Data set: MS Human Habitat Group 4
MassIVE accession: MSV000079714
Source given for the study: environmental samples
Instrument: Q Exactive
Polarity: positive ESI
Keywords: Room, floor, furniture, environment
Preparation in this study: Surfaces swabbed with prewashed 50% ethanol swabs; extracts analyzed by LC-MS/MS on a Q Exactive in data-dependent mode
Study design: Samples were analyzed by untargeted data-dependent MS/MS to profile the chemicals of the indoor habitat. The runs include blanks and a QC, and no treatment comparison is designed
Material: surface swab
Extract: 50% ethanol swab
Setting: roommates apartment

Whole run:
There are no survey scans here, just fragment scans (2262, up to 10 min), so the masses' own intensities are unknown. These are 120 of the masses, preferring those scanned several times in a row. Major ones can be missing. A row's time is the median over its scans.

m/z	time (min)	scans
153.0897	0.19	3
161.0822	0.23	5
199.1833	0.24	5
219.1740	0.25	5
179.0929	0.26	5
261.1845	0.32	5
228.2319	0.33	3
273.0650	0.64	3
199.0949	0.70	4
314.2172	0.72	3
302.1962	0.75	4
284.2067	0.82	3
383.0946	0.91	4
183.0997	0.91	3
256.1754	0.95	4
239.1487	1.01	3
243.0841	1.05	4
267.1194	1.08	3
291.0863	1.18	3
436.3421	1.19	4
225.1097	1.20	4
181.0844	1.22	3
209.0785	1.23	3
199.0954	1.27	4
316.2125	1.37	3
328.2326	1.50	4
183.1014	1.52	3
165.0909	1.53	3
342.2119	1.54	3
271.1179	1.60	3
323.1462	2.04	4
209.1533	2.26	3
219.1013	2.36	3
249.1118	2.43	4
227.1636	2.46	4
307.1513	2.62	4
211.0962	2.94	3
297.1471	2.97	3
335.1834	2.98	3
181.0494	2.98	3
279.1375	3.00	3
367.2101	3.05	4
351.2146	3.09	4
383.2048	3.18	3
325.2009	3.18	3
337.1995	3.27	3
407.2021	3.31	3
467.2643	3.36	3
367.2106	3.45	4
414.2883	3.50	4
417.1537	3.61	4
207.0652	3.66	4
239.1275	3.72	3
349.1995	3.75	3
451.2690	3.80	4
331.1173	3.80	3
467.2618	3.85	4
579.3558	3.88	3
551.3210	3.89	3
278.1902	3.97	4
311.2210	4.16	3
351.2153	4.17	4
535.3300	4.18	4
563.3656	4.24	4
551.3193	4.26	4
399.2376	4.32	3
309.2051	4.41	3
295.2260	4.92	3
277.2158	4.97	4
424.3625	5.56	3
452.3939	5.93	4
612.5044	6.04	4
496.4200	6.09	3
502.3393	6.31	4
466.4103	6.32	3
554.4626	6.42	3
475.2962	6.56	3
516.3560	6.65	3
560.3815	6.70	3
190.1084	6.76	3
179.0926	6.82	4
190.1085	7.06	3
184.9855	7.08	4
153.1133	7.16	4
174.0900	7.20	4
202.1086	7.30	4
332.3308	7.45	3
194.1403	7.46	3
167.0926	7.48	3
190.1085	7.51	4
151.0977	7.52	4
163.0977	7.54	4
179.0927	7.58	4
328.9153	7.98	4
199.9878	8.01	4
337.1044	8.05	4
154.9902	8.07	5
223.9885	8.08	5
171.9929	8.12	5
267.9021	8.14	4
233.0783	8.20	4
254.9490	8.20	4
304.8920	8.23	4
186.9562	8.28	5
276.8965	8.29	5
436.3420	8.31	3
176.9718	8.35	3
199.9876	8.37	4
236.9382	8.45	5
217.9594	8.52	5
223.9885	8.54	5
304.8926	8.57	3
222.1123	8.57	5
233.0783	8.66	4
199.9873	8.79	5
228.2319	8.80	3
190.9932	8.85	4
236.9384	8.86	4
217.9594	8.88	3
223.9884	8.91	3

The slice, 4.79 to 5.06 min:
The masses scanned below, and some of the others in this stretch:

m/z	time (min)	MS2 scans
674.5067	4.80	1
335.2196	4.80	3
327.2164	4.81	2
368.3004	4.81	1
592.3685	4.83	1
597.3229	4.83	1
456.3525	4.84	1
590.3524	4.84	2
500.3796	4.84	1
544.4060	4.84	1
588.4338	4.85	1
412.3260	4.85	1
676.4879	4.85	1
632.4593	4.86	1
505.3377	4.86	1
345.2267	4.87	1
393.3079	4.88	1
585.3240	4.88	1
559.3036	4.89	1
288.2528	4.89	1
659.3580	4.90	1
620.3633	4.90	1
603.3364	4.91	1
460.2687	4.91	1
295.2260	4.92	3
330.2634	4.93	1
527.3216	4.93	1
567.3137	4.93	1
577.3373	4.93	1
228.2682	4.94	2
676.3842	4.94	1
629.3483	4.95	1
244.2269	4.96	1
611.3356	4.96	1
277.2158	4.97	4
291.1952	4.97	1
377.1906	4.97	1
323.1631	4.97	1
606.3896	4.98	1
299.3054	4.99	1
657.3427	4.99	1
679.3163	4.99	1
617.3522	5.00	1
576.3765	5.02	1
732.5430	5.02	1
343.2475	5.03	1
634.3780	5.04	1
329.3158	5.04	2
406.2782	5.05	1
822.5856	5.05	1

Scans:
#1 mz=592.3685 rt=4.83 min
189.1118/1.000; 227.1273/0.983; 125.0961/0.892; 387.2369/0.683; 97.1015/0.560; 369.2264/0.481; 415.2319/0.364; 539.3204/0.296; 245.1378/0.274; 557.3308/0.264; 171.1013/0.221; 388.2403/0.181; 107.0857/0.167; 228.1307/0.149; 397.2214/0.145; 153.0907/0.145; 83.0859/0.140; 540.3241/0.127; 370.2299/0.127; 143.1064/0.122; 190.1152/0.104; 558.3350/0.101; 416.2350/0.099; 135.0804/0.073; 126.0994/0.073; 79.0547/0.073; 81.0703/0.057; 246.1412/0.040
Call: Likely formula C29H50O11 ([M+NH4]+, ion C29H54NO11+). Confidence 1.00.
Peak assignments: 79.0547: C6H7+; 81.0703: C6H9+; 83.0859: C6H11+; 97.1015: C7H13+; 107.0857: C8H11+; 125.0961: C8H13O+; 135.0804: C9H11O+; 143.1064: C8H15O2+; 153.0907: C9H13O2+; 171.1013: C9H15O3+; 189.1118: C9H17O4+; 227.1273: C12H19O4+; 245.1378: C12H21O5+; 369.2264: C20H33O6+; 387.2369: C20H35O7+; 415.2319: C21H35O8+; 539.3204: C29H47O9+ loss of 2 H2O + NH3; 557.3308: C29H49O10+ loss of H2O + NH3

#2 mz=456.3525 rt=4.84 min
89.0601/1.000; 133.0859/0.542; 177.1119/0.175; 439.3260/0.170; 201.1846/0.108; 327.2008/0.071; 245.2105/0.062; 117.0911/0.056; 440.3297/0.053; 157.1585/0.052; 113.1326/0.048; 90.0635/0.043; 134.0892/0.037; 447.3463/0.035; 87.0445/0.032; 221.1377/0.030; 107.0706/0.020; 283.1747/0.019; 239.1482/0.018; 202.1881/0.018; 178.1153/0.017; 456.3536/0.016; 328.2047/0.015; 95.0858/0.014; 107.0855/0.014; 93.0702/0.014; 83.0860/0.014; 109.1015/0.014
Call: Tentatively CCCCCCCCOCCOCCOCCOCCOCCOCCOCCO (C22H46O8, [M+NH4]+). Confidence 0.50. Likely class: Organooxygen compounds.
Structure candidates for C22H46O8 [M+NH4]+, most likely first: CCCCCCCCOCCOCCOCCOCCOCCOCCOCCO, p=0.50; CCCCC(CC)COCCOCCOCCOCCOCCOCCOCCO, p=0.07; none of these, p=0.43
Peak assignments: 89.0601: C4H9O2+; 113.1326: C8H17+; 117.0911: C6H13O2+; 157.1585: C10H21O+; 177.1119: C8H17O4+; 201.1846: C12H25O2+; 245.2105: C14H29O3+; 327.2008: C14H31O8+; 439.3260: C22H47O8+ loss of NH3; 456.3536: precursor

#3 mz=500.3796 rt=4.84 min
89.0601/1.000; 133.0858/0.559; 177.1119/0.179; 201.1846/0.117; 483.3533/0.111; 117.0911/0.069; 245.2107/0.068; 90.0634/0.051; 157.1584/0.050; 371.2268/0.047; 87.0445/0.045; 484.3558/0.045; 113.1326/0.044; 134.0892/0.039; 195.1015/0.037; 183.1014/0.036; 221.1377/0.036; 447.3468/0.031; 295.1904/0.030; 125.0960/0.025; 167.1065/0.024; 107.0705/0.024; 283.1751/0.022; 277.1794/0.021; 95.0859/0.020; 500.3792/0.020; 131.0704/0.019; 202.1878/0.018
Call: Likely formula C24H50O9 ([M+NH4]+, ion C24H54NO9+). Confidence 0.97. Likely class: Organooxygen compounds.
Structure candidates for C24H50O9 [M+NH4]+, most likely first: CCCCCCCCOCCOCCOCCOCCOCCOCCOCCOCCO, p=0.47; CCCCC(CC)COCCOCCOCCOCCOCCOCCOCCOCCO, p=0.05; none of these, p=0.48
Peak assignments: 87.0445: C4H7O2+; 89.0601: C4H9O2+; 113.1326: C8H17+; 117.0911: C6H13O2+; 157.1584: C10H21O+; 177.1119: C8H17O4+; 201.1846: C12H25O2+; 245.2107: C14H29O3+; 371.2268: C16H35O9+; 483.3533: C24H51O9+ loss of NH3; 500.3792: precursor

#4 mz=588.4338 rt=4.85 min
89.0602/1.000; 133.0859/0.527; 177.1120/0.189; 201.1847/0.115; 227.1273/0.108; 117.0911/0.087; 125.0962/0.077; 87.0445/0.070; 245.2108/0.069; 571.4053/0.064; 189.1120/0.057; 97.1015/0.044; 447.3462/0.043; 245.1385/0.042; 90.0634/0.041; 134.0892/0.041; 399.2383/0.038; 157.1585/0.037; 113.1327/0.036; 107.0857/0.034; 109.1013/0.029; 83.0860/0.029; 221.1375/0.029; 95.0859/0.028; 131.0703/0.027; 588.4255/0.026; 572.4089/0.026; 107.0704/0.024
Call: Likely formula C28H58O11 ([M+NH4]+, ion C28H62NO11+). A better scan would help confirm this. Confidence 0.77.
Structure candidates for C28H58O11 [M+NH4]+, most likely first: CCCCCCCCOCCOCCOCCOCCOCCOCCOCCOCCOCCOCCO, p=0.25; CCCCC(CC)COCCOCCOCCOCCOCCOCCOCCOCCOCCOCCO, p=0.05; none of these, p=0.70
Peak assignments: 87.0445: C4H7O2+; 89.0602: C4H9O2+; 97.1015: C7H13+; 117.0911: C6H13O2+; 125.0962: C8H13O+; 177.1120: C8H17O4+; 189.1120: C9H17O4+; 201.1847: C12H25O2+; 227.1273: C12H19O4+; 245.1385: C12H21O5+; 245.2108: C14H29O3+; 571.4053: C28H59O11+ loss of NH3

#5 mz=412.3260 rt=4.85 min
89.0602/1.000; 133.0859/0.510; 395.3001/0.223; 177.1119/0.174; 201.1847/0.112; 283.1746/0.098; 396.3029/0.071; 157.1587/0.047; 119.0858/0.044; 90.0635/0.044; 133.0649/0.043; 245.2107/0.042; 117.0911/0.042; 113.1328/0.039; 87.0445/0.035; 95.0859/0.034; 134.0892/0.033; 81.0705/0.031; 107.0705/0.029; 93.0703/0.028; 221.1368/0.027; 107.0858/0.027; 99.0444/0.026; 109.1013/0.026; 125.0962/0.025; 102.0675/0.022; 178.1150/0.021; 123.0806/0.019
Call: Likely formula C20H42O7 ([M+NH4]+, ion C20H46NO7+). Confidence 0.99. Likely class: Organooxygen compounds.
Structure candidates for C20H42O7 [M+NH4]+, most likely first: CCCCCCCCOCCOCCOCCOCCOCCOCCO, p=0.38; CCCCC(CC)COCCOCCOCCOCCOCCOCCO, p=0.04; none of these, p=0.58
Peak assignments: 89.0602: C4H9O2+; 117.0911: C6H13O2+; 119.0858: C9H11+; 133.0649: C9H9O+; 157.1587: C10H21O+; 177.1119: C8H17O4+; 201.1847: C12H25O2+; 283.1746: C12H27O7+; 395.3001: C20H43O7+ loss of NH3

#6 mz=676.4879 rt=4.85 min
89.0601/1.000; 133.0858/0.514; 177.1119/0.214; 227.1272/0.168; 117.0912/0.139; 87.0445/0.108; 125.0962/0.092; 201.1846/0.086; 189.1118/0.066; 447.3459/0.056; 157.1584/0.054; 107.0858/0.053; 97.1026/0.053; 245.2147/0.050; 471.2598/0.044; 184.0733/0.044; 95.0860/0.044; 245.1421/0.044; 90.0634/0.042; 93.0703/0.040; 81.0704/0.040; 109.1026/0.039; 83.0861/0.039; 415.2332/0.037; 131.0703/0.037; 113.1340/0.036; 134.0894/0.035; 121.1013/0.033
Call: By mass alone: 125.0962 C8H13O+, 117.0912 C6H13O2+, 107.0858 C8H11+, 89.0601 C4H9O2+, 87.0445 C4H7O2+. Candidate ion formulas, none certain: C36H71NO8P+, score 0.37.

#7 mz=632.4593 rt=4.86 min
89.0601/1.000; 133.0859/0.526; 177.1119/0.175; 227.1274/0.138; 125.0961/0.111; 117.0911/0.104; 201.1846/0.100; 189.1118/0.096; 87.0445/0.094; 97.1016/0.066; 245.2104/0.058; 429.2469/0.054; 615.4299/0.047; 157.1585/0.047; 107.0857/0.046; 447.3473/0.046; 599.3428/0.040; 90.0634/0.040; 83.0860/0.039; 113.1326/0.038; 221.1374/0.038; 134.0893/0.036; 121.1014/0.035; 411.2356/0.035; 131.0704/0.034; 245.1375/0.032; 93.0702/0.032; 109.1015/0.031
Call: Tentatively CCCCCCCCOCCOCCOCCOCCOCCOCCOCCOCCOCCOCCOCCO or a related isomer (C30H62O12, [M+NH4]+). Confidence 0.51. Likely class: Organooxygen compounds.
Structure candidates for C30H62O12 [M+NH4]+, most likely first: CCCCCCCCOCCOCCOCCOCCOCCOCCOCCOCCOCCOCCOCCO, p=0.37; none of these, p=0.63
Peak assignments: 87.0445: C4H7O2+; 89.0601: C4H9O2+; 97.1016: C7H13+; 107.0857: C8H11+; 117.0911: C6H13O2+; 125.0961: C8H13O+; 157.1585: C10H21O+; 177.1119: C8H17O4+; 189.1118: C9H17O4+; 201.1846: C12H25O2+; 227.1274: C12H19O4+; 615.4299: C30H63O12+ loss of NH3

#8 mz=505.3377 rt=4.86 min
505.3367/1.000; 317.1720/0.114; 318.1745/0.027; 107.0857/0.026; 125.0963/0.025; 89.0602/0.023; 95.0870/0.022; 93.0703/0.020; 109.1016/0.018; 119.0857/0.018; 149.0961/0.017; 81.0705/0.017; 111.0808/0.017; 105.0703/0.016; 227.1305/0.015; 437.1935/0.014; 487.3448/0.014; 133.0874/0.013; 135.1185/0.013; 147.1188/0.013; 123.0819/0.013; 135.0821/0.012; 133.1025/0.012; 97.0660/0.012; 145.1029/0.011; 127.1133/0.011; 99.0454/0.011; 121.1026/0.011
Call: By mass alone: 149.0961 C10H13O+, 125.0963 C8H13O+, 119.0857 C9H11+, 111.0808 C7H11O+, 109.1016 C8H13+, 107.0857 C8H11+, 105.0703 C8H9+, 93.0703 C7H9+, 89.0602 C4H9O2+, 81.0705 C6H9+.

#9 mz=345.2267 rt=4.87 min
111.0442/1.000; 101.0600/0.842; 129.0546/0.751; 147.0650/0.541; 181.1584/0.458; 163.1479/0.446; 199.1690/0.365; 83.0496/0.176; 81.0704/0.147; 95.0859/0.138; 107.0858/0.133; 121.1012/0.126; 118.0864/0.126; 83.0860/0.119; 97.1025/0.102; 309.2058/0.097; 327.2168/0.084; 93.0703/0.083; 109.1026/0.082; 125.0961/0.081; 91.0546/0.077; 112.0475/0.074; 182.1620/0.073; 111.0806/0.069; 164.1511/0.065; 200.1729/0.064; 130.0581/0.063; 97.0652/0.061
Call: Likely formula C18H32O6 ([M+H]+, ion C18H33O6+). Confidence 0.99.
Structure candidates for C18H32O6 [M+H]+, most likely first: O=C(O)CCCCCCCCCCCOC(=O)CCCCC(=O)O (in silico), p=0.12; none of these, p=0.88
Peak assignments: 81.0704: C6H9+; 83.0496: C5H7O+; 83.0860: C6H11+; 91.0546: C7H7+; 93.0703: C7H9+; 95.0859: C7H11+; 97.0652: C6H9O+; 101.0600: C5H9O2+; 107.0858: C8H11+; 111.0442: C6H7O2+; 111.0806: C7H11O+; 121.1012: C9H13+; 125.0961: C8H13O+; 129.0546: C6H9O3+; 147.0650: C6H11O4+; 163.1479: C12H19+; 181.1584: C12H21O+; 199.1690: C12H23O2+; 309.2058: C18H29O4+ loss of 2 H2O; 327.2168: C18H31O5+ loss of H2O

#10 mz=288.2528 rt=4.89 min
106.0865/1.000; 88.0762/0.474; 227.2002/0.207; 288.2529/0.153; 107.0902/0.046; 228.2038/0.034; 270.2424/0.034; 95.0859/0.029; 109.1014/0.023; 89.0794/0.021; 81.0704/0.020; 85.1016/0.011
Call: Putatively Lauryl diethanolamide (C16H33NO3, [M+H]+): C(CCCCCCCCCC)C(=O)N(CCO)CCO Chain isomers are possible. Class: Lipids and lipid-like molecules > Fatty Acyls.
Peak assignments: 81.0704: C6H9+; 85.1016: C6H13+; 88.0762: C4H10NO+; 95.0859: C7H11+; 106.0865: C4H12NO2+; 109.1014: C8H13+; 227.2002: C14H27O2+ loss of C2H7NO; 270.2424: C16H32NO2+ loss of H2O; 288.2529: precursor

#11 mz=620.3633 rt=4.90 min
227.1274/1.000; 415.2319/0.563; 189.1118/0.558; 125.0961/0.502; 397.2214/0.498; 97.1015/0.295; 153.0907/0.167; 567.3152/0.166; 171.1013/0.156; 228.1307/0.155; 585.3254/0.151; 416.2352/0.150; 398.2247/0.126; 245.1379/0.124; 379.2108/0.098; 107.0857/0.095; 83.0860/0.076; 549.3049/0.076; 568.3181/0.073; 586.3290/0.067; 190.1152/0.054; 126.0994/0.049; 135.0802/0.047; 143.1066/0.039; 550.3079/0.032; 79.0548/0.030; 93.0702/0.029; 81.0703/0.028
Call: Tentative composition C30H54NO12+.
Peak assignments: 83.0860: C6H11+; 97.1015: C7H13+; 107.0857: C8H11+; 125.0961: C8H13O+; 135.0802: C9H11O+; 153.0907: C9H13O2+; 171.1013: C9H15O3+; 189.1118: C9H17O4+; 227.1274: C12H19O4+; 245.1379: C12H21O5+; 397.2214: C21H33O7+; 415.2319: C21H35O8+; 549.3049: C30H45O9+; 567.3152: C30H47O10+ loss of 2 H2O + NH3; 585.3254: C30H49O11+ loss of H2O + NH3

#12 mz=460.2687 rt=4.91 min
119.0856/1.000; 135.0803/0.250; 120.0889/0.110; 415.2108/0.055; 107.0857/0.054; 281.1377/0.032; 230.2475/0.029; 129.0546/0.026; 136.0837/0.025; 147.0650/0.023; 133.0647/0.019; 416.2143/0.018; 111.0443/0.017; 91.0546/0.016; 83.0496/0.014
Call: By mass alone: 135.0803 C9H11O+, 119.0856 C9H11+, 107.0857 C8H11+.

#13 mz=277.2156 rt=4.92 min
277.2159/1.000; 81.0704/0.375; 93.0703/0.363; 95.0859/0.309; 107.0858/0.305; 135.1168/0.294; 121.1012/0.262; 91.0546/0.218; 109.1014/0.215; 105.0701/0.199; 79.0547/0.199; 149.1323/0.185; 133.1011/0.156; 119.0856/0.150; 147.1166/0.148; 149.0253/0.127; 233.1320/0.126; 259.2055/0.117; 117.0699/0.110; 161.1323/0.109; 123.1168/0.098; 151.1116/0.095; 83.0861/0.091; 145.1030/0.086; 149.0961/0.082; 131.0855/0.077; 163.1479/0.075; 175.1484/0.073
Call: Ion formula C18H29O2+; adduct and structure open. Possibly formed in the source. Confidence 1.00.
Peak assignments: 79.0547: C6H7+; 81.0704: C6H9+; 83.0861: C6H11+; 91.0546: C7H7+; 93.0703: C7H9+; 95.0859: C7H11+; 105.0701: C8H9+; 107.0858: C8H11+; 109.1014: C8H13+; 117.0699: C9H9+; 119.0856: C9H11+; 121.1012: C9H13+; 123.1168: C9H15+; 131.0855: C10H11+; 135.1168: C10H15+; 147.1166: C11H15+; 149.0961: C10H13O+; 149.1323: C11H17+; 151.1116: C10H15O+; 161.1323: C12H17+; 163.1479: C12H19+; 175.1484: C13H19+; 259.2055: C18H27O+ loss of H2O; 277.2159: precursor

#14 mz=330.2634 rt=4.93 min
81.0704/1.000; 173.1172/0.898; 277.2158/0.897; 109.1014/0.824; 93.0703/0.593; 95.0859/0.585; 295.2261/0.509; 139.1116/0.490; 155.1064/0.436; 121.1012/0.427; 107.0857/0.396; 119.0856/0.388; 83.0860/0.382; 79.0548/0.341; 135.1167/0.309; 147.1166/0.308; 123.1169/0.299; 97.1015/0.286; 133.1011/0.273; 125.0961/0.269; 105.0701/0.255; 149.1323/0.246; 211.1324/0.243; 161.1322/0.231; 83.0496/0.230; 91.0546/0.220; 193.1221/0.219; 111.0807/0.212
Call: Ion formula C18H36NO4+; adduct and structure open. Confidence 1.00.
Peak assignments: 79.0548: C6H7+; 81.0704: C6H9+; 83.0496: C5H7O+; 83.0860: C6H11+; 91.0546: C7H7+; 93.0703: C7H9+; 95.0859: C7H11+; 97.1015: C7H13+; 105.0701: C8H9+; 107.0857: C8H11+; 109.1014: C8H13+; 111.0807: C7H11O+; 119.0856: C9H11+; 121.1012: C9H13+; 123.1169: C9H15+; 125.0961: C8H13O+; 135.1167: C10H15+; 139.1116: C9H15O+; 147.1166: C11H15+; 149.1323: C11H17+; 155.1064: C9H15O2+; 161.1322: C12H17+; 173.1172: C9H17O3+; 277.2158: C18H29O2+ loss of 2 H2O + NH3; 295.2261: C18H31O3+ loss of H2O + NH3

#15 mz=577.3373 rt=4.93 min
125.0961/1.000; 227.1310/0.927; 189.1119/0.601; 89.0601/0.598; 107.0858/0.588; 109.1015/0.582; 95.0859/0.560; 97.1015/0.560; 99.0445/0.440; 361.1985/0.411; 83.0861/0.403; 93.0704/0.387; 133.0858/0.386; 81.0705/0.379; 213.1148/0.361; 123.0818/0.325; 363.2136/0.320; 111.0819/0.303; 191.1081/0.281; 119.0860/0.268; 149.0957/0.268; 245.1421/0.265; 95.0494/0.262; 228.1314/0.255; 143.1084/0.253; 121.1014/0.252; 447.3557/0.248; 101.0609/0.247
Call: By mass alone: 125.0961 C8H13O+, 121.1014 C9H13+, 119.0860 C9H11+, 109.1015 C8H13+, 107.0858 C8H11+, 99.0445 C5H7O2+, 97.1015 C7H13+, 95.0859 C7H11+, 95.0494 C6H7O+, 93.0704 C7H9+, 89.0601 C4H9O2+, 83.0861 C6H11+, 81.0705 C6H9+.

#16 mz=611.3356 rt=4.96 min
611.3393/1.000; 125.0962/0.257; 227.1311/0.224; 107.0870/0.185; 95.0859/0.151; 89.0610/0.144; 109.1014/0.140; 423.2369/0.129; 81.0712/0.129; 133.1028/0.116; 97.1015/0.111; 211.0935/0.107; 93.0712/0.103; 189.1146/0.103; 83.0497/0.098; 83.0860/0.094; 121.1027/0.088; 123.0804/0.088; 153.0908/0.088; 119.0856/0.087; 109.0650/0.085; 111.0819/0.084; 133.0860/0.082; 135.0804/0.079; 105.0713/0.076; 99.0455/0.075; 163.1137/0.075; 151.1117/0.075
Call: By mass alone: 151.1117 C10H15O+, 135.0804 C9H11O+, 125.0962 C8H13O+, 123.0804 C8H11O+, 119.0856 C9H11+, 109.1014 C8H13+, 109.0650 C7H9O+, 97.1015 C7H13+, 95.0859 C7H11+, 83.0860 C6H11+, 83.0497 C5H7O+.

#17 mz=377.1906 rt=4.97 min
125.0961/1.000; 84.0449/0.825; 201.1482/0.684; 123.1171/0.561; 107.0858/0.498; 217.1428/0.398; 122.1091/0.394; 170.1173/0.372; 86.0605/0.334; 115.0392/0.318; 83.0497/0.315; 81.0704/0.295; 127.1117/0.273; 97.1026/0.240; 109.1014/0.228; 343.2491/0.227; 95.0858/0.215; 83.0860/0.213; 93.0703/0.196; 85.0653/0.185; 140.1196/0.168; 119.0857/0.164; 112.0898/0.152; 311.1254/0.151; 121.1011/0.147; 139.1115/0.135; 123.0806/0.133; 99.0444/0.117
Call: By mass alone: 127.1117 C8H15O+, 125.0961 C8H13O+, 123.1171 C9H15+, 123.0806 C8H11O+, 121.1011 C9H13+, 119.0857 C9H11+, 115.0392 C5H7O3+, 109.1014 C8H13+, 107.0858 C8H11+, 99.0444 C5H7O2+, 95.0858 C7H11+, 93.0703 C7H9+, 86.0605 C4H8NO+, 85.0653 C5H9O+, 84.0449 C4H6NO+, 83.0860 C6H11+, 83.0497 C5H7O+, 81.0704 C6H9+. Candidate ion formulas, none certain: C16H29N2O8+, score 0.11.

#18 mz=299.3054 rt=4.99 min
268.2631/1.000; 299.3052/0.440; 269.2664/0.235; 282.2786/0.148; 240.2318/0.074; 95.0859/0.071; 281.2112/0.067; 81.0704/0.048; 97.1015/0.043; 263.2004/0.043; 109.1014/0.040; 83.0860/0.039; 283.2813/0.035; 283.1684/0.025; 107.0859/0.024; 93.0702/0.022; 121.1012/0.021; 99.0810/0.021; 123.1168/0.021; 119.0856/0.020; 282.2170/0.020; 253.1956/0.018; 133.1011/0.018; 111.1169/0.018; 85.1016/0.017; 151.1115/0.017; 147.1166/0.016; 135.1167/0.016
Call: Likely formula C18H38N2O ([M+H]+, ion C18H39N2O+). Confidence 0.95.
Structure candidates for C18H38N2O [M+H]+, most likely first: N-[3-(methylamino)propyl]tetradecanamide, CCCCCCCCCCCCCC(=O)NCCCNC, p=0.50; none of these, p=0.50
Peak assignments: 81.0704: C6H9+; 95.0859: C7H11+; 97.1015: C7H13+; 109.1014: C8H13+; 240.2318: C15H30NO+ loss of C3H9N; 268.2631: C17H34NO+ loss of CH5N; 282.2786: C18H36NO+ loss of NH3; 299.3052: precursor

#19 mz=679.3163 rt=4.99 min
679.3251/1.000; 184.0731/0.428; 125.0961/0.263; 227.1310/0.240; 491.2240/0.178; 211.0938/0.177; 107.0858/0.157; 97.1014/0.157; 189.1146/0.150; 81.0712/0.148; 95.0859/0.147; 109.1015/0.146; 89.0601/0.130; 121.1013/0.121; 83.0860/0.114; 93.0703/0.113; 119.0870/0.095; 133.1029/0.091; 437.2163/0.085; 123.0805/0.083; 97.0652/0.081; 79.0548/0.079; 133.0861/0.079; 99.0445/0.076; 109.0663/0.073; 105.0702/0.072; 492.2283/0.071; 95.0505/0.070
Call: By mass alone: 125.0961 C8H13O+, 123.0805 C8H11O+, 121.1013 C9H13+, 109.1015 C8H13+, 107.0858 C8H11+, 105.0702 C8H9+, 99.0445 C5H7O2+, 97.1014 C7H13+, 97.0652 C6H9O+, 95.0859 C7H11+, 93.0703 C7H9+, 89.0601 C4H9O2+, 83.0860 C6H11+, 79.0548 C6H7+.

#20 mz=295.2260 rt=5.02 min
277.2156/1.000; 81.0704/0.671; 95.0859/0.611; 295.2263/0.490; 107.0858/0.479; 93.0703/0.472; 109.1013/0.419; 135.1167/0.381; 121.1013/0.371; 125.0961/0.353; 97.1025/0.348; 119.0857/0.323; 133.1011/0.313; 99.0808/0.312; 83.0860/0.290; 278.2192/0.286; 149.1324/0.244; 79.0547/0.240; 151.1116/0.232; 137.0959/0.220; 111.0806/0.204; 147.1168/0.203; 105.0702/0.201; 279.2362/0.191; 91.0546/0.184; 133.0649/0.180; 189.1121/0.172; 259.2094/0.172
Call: Ion formula C18H31O3+; adduct and structure open. Confidence 1.00.
Peak assignments: 79.0547: C6H7+; 81.0704: C6H9+; 83.0860: C6H11+; 91.0546: C7H7+; 93.0703: C7H9+; 95.0859: C7H11+; 99.0808: C6H11O+; 105.0702: C8H9+; 107.0858: C8H11+; 109.1013: C8H13+; 111.0806: C7H11O+; 119.0857: C9H11+; 121.1013: C9H13+; 125.0961: C8H13O+; 133.0649: C9H9O+; 135.1167: C10H15+; 137.0959: C9H13O+; 147.1168: C11H15+; 149.1324: C11H17+; 151.1116: C10H15O+; 277.2156: C18H29O2+ loss of H2O; 295.2263: precursor

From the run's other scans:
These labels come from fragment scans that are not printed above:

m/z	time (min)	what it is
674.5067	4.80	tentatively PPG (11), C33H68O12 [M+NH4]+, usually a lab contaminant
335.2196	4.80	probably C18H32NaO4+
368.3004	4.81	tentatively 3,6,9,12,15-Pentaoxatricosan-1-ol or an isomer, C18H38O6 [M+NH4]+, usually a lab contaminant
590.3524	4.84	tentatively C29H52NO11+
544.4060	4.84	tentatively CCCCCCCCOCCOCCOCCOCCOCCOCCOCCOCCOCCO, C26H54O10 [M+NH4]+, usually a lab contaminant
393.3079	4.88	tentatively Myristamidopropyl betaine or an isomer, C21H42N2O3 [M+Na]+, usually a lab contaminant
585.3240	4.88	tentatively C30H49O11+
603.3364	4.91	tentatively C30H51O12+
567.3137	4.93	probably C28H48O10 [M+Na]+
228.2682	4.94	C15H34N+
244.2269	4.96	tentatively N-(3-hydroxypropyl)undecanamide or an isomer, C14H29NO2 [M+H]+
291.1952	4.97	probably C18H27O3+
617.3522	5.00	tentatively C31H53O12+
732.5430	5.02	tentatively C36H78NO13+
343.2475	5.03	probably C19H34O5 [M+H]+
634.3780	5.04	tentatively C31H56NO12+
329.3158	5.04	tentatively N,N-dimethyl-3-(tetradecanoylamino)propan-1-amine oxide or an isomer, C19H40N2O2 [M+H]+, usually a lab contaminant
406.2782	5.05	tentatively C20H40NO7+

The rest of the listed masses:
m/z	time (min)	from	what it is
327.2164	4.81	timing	probably [M+H-H2O]+ of the molecule that gives 345.2267 (C18H32O6)
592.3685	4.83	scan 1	probably C29H50O11 [M+NH4]+
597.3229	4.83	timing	probably [M+Na]+ of the molecule that gives 592.3685 (C29H50O11)
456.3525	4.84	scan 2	tentatively CCCCCCCCOCCOCCOCCOCCOCCOCCOCCO, C22H46O8 [M+NH4]+, usually a lab contaminant
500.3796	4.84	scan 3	probably C24H50O9 [M+NH4]+, in a PEG-type series, so probably a contaminant
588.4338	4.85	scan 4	probably C28H58O11 [M+NH4]+, in a PEG-type series, so probably a contaminant
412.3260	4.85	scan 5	probably C20H42O7 [M+NH4]+, in a PEG-type series, so probably a contaminant
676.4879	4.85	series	likely a PEG-type polymer or detergent, one of a series 44.026 Da apart in neutral mass
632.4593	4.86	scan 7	tentatively CCCCCCCCOCCOCCOCCOCCOCCOCCOCCOCCOCCOCCOCCO or an isomer, C30H62O12 [M+NH4]+, usually a lab contaminant
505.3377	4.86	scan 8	unassigned
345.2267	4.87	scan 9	probably C18H32O6 [M+H]+
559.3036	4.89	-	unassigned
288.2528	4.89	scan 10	putatively Lauryl diethanolamide or an isomer, C16H33NO3 [M+H]+, usually a lab contaminant
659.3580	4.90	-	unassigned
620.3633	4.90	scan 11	tentatively C30H54NO12+
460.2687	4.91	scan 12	unassigned
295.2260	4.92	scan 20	C18H31O3+
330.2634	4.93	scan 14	C18H36NO4+
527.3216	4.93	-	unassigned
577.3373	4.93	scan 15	unassigned
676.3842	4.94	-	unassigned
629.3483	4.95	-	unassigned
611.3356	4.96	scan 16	unassigned
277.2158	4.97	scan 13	C18H29O2+
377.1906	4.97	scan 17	unassigned
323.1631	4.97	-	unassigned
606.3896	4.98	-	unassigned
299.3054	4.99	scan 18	probably C18H38N2O [M+H]+
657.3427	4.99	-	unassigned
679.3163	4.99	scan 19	unassigned
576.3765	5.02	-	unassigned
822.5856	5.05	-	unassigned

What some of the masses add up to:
- At 4.83 min, 2 masses probably come from one molecule, C29H50O11: 592.3685 [M+NH4]+ and 597.3229 [M+Na]+.
- At 4.87 min, 2 masses probably come from one molecule, C18H32O6: 345.2267 [M+H]+ and 327.2164 [M+H-H2O]+.